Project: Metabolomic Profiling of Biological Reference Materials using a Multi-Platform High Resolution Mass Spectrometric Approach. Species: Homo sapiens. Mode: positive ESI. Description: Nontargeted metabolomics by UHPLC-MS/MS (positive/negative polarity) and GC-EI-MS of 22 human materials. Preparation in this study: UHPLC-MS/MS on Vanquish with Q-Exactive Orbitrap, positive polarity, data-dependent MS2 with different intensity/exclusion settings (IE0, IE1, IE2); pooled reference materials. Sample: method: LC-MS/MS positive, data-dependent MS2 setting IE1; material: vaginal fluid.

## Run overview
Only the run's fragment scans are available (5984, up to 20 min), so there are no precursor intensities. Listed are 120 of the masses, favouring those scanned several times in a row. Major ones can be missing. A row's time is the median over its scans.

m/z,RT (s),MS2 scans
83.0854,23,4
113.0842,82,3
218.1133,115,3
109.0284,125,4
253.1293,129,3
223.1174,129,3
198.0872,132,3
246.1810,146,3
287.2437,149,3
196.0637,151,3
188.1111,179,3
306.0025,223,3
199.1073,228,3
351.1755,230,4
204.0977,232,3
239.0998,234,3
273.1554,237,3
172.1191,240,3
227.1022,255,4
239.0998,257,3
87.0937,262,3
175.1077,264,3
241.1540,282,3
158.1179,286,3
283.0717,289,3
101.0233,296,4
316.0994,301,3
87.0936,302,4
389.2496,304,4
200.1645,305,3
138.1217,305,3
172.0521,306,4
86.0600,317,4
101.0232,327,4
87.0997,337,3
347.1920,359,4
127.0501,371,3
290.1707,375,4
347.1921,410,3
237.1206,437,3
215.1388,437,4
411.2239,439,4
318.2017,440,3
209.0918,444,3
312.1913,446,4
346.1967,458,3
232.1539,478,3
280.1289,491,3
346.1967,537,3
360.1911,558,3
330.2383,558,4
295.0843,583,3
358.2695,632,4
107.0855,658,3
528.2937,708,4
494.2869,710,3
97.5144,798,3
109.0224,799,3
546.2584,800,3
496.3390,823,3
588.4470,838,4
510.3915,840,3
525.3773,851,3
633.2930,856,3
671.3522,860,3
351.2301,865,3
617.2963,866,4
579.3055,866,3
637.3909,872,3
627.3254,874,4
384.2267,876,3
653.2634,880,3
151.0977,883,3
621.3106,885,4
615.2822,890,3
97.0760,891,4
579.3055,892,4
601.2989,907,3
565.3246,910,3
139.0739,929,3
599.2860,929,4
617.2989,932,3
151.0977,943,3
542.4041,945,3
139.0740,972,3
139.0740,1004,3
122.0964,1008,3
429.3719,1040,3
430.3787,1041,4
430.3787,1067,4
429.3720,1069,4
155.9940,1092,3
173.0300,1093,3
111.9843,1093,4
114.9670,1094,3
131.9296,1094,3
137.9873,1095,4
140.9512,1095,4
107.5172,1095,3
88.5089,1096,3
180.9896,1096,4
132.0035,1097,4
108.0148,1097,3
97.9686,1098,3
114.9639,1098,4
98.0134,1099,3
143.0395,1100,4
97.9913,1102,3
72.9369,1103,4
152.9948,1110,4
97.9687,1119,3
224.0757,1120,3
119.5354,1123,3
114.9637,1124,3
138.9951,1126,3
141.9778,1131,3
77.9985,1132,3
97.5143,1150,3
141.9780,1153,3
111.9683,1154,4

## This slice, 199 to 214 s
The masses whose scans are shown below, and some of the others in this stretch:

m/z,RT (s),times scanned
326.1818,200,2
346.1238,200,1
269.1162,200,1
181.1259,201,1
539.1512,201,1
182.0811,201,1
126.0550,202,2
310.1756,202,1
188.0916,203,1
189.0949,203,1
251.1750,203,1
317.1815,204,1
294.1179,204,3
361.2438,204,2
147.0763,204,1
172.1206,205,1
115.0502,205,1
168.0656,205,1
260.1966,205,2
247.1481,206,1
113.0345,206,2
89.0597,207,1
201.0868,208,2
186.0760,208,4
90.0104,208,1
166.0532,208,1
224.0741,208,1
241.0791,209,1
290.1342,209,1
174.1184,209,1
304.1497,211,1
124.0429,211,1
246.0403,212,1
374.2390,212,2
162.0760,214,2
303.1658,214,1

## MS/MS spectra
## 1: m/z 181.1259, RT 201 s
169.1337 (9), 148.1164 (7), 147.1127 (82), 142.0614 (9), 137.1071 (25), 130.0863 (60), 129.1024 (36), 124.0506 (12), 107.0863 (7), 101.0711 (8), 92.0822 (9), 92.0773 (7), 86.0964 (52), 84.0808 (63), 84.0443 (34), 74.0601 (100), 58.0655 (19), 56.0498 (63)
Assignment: Formula: undetermined. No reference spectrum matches.

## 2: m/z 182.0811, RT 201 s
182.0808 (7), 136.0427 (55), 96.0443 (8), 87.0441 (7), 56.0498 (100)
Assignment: C9H12NO3+; most likely C9H11NO3 as [M+H]+. No structure assigned. Confidence 0.90.

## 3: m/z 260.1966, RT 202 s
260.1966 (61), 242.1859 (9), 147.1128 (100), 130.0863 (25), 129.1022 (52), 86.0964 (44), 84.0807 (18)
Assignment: C12H26N3O3+; most likely C12H25N3O3 as [M+H]+. No structure assigned. Confidence 1.00. Likely class: Carboxylic acids and derivatives.
Ranked candidates for C12H25N3O3 [M+H]+: 0.20 isoleucyl-lysine, CCC(C)C(N)C(=O)NC(CCCCN)C(=O)O; 0.12 leucyllysine, CC(C)CC(N)C(=O)NC(CCCCN)C(=O)O; 0.68 not listed

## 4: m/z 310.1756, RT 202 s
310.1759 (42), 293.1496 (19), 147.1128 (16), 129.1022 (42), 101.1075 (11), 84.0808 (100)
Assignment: Neutral losses: NH3 to 293.1496. Tentatively H-Lys-Tyr-OH, NCCCCC(N)C(=O)NC(Cc1ccc(O)cc1)C(=O)O or a related isomer (C15H23N3O4, [M+H]+). Confidence 0.57. Likely class: Carboxylic acids and derivatives.

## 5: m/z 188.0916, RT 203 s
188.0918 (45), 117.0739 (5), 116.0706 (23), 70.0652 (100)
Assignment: C8H14NO4+; most likely C8H13NO4 as [M+H]+. No structure assigned. Confidence 0.94. Likely class: Carboxylic acids and derivatives.
Ranked candidates for C8H13NO4 [M+H]+: 0.10 2-[(2S)-pyrrolidine-2-carbonyl]oxypropanoic acid, CC(OC(=O)C1CCCN1)C(=O)O; 0.90 not listed

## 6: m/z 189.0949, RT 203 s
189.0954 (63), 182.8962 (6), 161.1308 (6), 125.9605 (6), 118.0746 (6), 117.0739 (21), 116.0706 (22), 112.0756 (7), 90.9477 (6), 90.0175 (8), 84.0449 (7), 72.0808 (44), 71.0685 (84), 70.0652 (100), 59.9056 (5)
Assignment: C8H14NO4+; most likely C8H13NO4 as [M+H]+. No structure assigned. The selected precursor is its M+1 isotope peak. Confidence 0.87.

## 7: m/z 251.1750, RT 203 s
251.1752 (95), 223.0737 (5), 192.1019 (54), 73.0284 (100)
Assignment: Neutral losses: C3H9N to 192.1019. Best ion formula, uncertain: C14H23N2O2+. Confidence 0.88.
Ranked candidates for C14H23N2O2 [M]+: 0.34 2-[(2S)-2-amino-3-phenylpropanoyl]oxyethyl-trimethylazanium, C[N+](C)(C)CCOC(=O)C(N)Cc1ccccc1; 0.66 not listed

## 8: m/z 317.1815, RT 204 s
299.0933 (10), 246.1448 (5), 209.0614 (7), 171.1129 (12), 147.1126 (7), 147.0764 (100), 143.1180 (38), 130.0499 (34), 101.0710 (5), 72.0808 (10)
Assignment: C13H25N4O5+; most likely C13H24N4O5 as [M+H]+. No structure assigned. Confidence 0.95.
Ranked candidates for C13H24N4O5 [M+H]+: 0.08 Gly-Leu-Gln, CC(C)CC(NC(=O)CN)C(=O)NC(CCC(N)=O)C(=O)O; 0.08 Gly-Ile-Gln, CCC(C)C(NC(=O)CN)C(=O)NC(CCC(N)=O)C(=O)O; 0.84 not listed

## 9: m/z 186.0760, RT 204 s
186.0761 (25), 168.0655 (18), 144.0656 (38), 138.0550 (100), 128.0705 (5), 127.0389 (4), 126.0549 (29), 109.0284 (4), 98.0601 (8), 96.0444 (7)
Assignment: The ion is C8H12NO4+. Confidence 1.00. Likely class: Organooxygen compounds.

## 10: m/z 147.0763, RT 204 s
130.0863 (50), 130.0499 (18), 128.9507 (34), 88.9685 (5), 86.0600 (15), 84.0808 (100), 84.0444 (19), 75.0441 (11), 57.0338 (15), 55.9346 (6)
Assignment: Neutral losses: NH3 to 130.0499. The ion is C5H11N2O3+. Possibly formed in the source.

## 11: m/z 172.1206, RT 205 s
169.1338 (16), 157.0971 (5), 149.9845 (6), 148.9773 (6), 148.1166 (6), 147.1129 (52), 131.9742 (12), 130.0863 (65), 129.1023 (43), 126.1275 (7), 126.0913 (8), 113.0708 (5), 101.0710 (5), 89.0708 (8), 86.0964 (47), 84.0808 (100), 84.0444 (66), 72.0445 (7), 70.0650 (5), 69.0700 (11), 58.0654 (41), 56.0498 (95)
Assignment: Low-mass fragments fit 130.0863 C6H12NO2+, 129.1023 C6H13N2O+, 126.1275 C8H16N+, 126.0913 C7H12NO+, 89.0708 C3H9N2O+. Formula: undetermined. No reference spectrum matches.

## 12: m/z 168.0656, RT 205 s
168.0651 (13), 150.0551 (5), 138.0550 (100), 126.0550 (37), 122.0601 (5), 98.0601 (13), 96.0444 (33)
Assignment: Level 3: related to the [M+H-2H2O]+ ion of N-acetylglucosamine, CC(=O)NC1C(O)OC(CO)C(O)C1O, with -H2O (-18.0106 Da). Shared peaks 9, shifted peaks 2. That gives C8H10NO3+. The link is tentative.

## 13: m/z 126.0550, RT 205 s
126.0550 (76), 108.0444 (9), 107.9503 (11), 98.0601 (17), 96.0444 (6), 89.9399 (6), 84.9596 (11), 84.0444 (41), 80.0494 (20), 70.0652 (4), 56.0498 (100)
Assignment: The ion is C6H8NO2+. Possibly formed in the source. Confidence 0.95.

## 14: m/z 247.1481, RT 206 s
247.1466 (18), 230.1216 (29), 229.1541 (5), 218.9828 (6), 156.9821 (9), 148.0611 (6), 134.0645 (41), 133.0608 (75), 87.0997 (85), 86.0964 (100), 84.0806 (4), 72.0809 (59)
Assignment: Neutral losses: NH3 to 230.1216. C10H20N3O4+; most likely C10H19N3O4 as [M+H]+. No structure assigned. The selected precursor is its M+1 isotope peak. Confidence 0.73.

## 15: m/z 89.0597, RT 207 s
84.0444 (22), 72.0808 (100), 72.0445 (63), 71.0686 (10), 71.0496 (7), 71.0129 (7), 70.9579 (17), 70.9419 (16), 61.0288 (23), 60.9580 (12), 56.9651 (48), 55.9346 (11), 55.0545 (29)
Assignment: Neutral losses: C2H4 to 61.0288. C4H9O2+; most likely C4H8O2 as [M+H]+. No structure assigned. Some main peaks are unassigned, so the spectrum may be mixed.

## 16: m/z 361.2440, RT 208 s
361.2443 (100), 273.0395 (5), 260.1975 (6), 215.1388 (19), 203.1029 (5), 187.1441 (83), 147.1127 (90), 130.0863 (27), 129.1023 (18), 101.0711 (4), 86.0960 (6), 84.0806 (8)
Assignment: C16H33N4O5+; most likely C16H32N4O5 as [M+H]+. No structure assigned. Confidence 0.98. Likely class: Polypeptides.
Ranked candidates for C16H32N4O5 [M+H]+: 0.18 threonylisoleucyllysine, CCC(C)C(NC(=O)C(N)C(C)O)C(=O)NC(CCCCN)C(=O)O; 0.05 threonylleucyllysine, CC(C)CC(NC(=O)C(N)C(C)O)C(=O)NC(CCCCN)C(=O)O; 0.77 not listed

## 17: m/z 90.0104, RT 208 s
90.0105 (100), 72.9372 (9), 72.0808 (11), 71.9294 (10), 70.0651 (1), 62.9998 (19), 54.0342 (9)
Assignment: Neutral losses: HCN to 62.9998, HCl to 54.0342. [M+H]+ of C3H4ClN; best candidate, uncertain: 3-Chloropropionitrile, N#CCCCl.

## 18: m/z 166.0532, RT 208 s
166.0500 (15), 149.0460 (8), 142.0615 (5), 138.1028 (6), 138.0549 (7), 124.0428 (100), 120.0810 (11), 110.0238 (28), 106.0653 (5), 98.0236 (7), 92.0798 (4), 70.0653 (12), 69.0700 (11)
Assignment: Neutral losses: C2H2O to 124.0428. Best ion formula, uncertain: C5H12NO3S+. Confidence 0.61.

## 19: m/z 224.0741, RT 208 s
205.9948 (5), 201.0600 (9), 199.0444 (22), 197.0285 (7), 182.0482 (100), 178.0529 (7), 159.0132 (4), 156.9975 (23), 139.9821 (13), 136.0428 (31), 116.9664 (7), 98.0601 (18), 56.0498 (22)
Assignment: Low-mass fragments fit 98.0601 C5H8NO+, 56.0498 C3H6N+. Formula: undetermined. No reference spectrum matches.

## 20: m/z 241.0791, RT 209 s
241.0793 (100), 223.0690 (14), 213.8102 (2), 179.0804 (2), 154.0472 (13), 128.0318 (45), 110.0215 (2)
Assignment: C8H14N2NaO5+; most likely C8H14N2O5 as [M+Na]+. No structure assigned. Confidence 0.92.

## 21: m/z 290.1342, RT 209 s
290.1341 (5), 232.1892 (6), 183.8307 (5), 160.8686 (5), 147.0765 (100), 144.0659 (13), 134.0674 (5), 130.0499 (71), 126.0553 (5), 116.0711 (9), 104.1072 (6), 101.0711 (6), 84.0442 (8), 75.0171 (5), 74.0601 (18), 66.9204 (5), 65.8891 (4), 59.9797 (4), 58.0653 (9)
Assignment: C11H20N3O6+; most likely C11H19N3O6 as [M+H]+. No structure assigned. Confidence 0.92.

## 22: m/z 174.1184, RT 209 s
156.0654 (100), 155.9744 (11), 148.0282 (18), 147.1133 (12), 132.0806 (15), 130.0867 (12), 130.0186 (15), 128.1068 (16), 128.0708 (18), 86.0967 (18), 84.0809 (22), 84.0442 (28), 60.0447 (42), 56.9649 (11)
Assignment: Formula: undetermined. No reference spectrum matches.

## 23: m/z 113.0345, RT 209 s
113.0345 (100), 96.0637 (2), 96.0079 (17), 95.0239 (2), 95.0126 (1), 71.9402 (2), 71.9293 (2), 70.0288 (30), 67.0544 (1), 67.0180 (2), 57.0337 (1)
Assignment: Level 2: Uracil | C4H4N2O2 | [M+H]+ | O=c1cc[nH]c(=O)[nH]1

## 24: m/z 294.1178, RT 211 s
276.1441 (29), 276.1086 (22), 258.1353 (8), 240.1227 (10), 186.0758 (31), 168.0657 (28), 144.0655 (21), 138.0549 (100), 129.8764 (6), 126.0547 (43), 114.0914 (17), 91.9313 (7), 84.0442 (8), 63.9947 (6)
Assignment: Neutral losses: H2O to 276.1086. Likely N-Acetylmuramic Acid, CC(=O)NC1C(O)OC(CO)C(O)C1OC(C)C(=O)O or a close isomer (C11H19NO8, [M+H]+). Confidence 0.87. Likely class: Organooxygen compounds.
Ranked candidates for C11H19NO8 [M+H]+: 0.55 N-Acetylmuramic Acid, CC(=O)NC1C(O)OC(CO)C(O)C1OC(C)C(=O)O; 0.45 not listed

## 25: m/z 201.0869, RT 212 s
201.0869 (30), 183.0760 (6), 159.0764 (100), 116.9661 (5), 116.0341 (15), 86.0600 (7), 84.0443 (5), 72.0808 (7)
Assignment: The ion is C8H13N2O4+. Confidence 1.00.

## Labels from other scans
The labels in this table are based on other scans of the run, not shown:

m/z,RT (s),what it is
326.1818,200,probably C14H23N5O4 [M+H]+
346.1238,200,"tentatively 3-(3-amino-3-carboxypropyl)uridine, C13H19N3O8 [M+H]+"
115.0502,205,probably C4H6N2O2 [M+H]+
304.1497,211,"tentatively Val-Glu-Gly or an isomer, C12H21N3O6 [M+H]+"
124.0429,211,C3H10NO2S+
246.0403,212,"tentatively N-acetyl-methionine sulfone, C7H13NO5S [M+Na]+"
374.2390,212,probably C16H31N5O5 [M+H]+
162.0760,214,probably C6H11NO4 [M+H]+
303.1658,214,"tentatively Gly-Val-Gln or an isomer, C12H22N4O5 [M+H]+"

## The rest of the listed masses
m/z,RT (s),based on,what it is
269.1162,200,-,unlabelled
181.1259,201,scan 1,unlabelled
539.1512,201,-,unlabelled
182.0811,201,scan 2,probably C9H11NO3 [M+H]+
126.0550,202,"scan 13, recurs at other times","C6H8NO2+ (perhaps background, or a peak's tail)"
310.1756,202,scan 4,"tentatively H-Lys-Tyr-OH or an isomer, C15H23N3O4 [M+H]+"
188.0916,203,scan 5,probably C8H13NO4 [M+H]+
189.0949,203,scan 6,perhaps an isotope peak of C8H14NO4+
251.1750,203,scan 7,tentatively C14H23N2O2+
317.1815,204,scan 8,probably C13H24N4O5 [M+H]+
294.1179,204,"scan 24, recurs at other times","likely N-Acetylmuramic Acid or an isomer, C11H19NO8 [M+H]+ (perhaps background, or a peak's tail)"
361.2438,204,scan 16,probably C16H32N4O5 [M+H]+
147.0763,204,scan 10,probably C5H11N2O3+
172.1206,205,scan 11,unlabelled
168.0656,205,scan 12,C8H10NO3+
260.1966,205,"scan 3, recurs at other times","probably C12H25N3O3 [M+H]+ (perhaps background, or a peak's tail)"
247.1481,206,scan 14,perhaps an isotope peak of C10H20N3O4+
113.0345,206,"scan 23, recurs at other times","putatively Uracil, C4H4N2O2 [M+H]+ (perhaps background, or a peak's tail)"
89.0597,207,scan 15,probably C4H8O2 [M+H]+ (the spectrum may be mixed)
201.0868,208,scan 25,C8H13N2O4+
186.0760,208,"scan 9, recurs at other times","C8H12NO4+ (perhaps background, or a peak's tail)"
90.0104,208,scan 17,"tentatively 3-Chloropropionitrile, C3H4ClN [M+H]+"
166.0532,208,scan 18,tentatively C5H12NO3S+
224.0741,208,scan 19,unlabelled
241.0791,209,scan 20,probably C8H14N2O5 [M+Na]+
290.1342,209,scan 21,probably C11H19N3O6 [M+H]+
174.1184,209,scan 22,unlabelled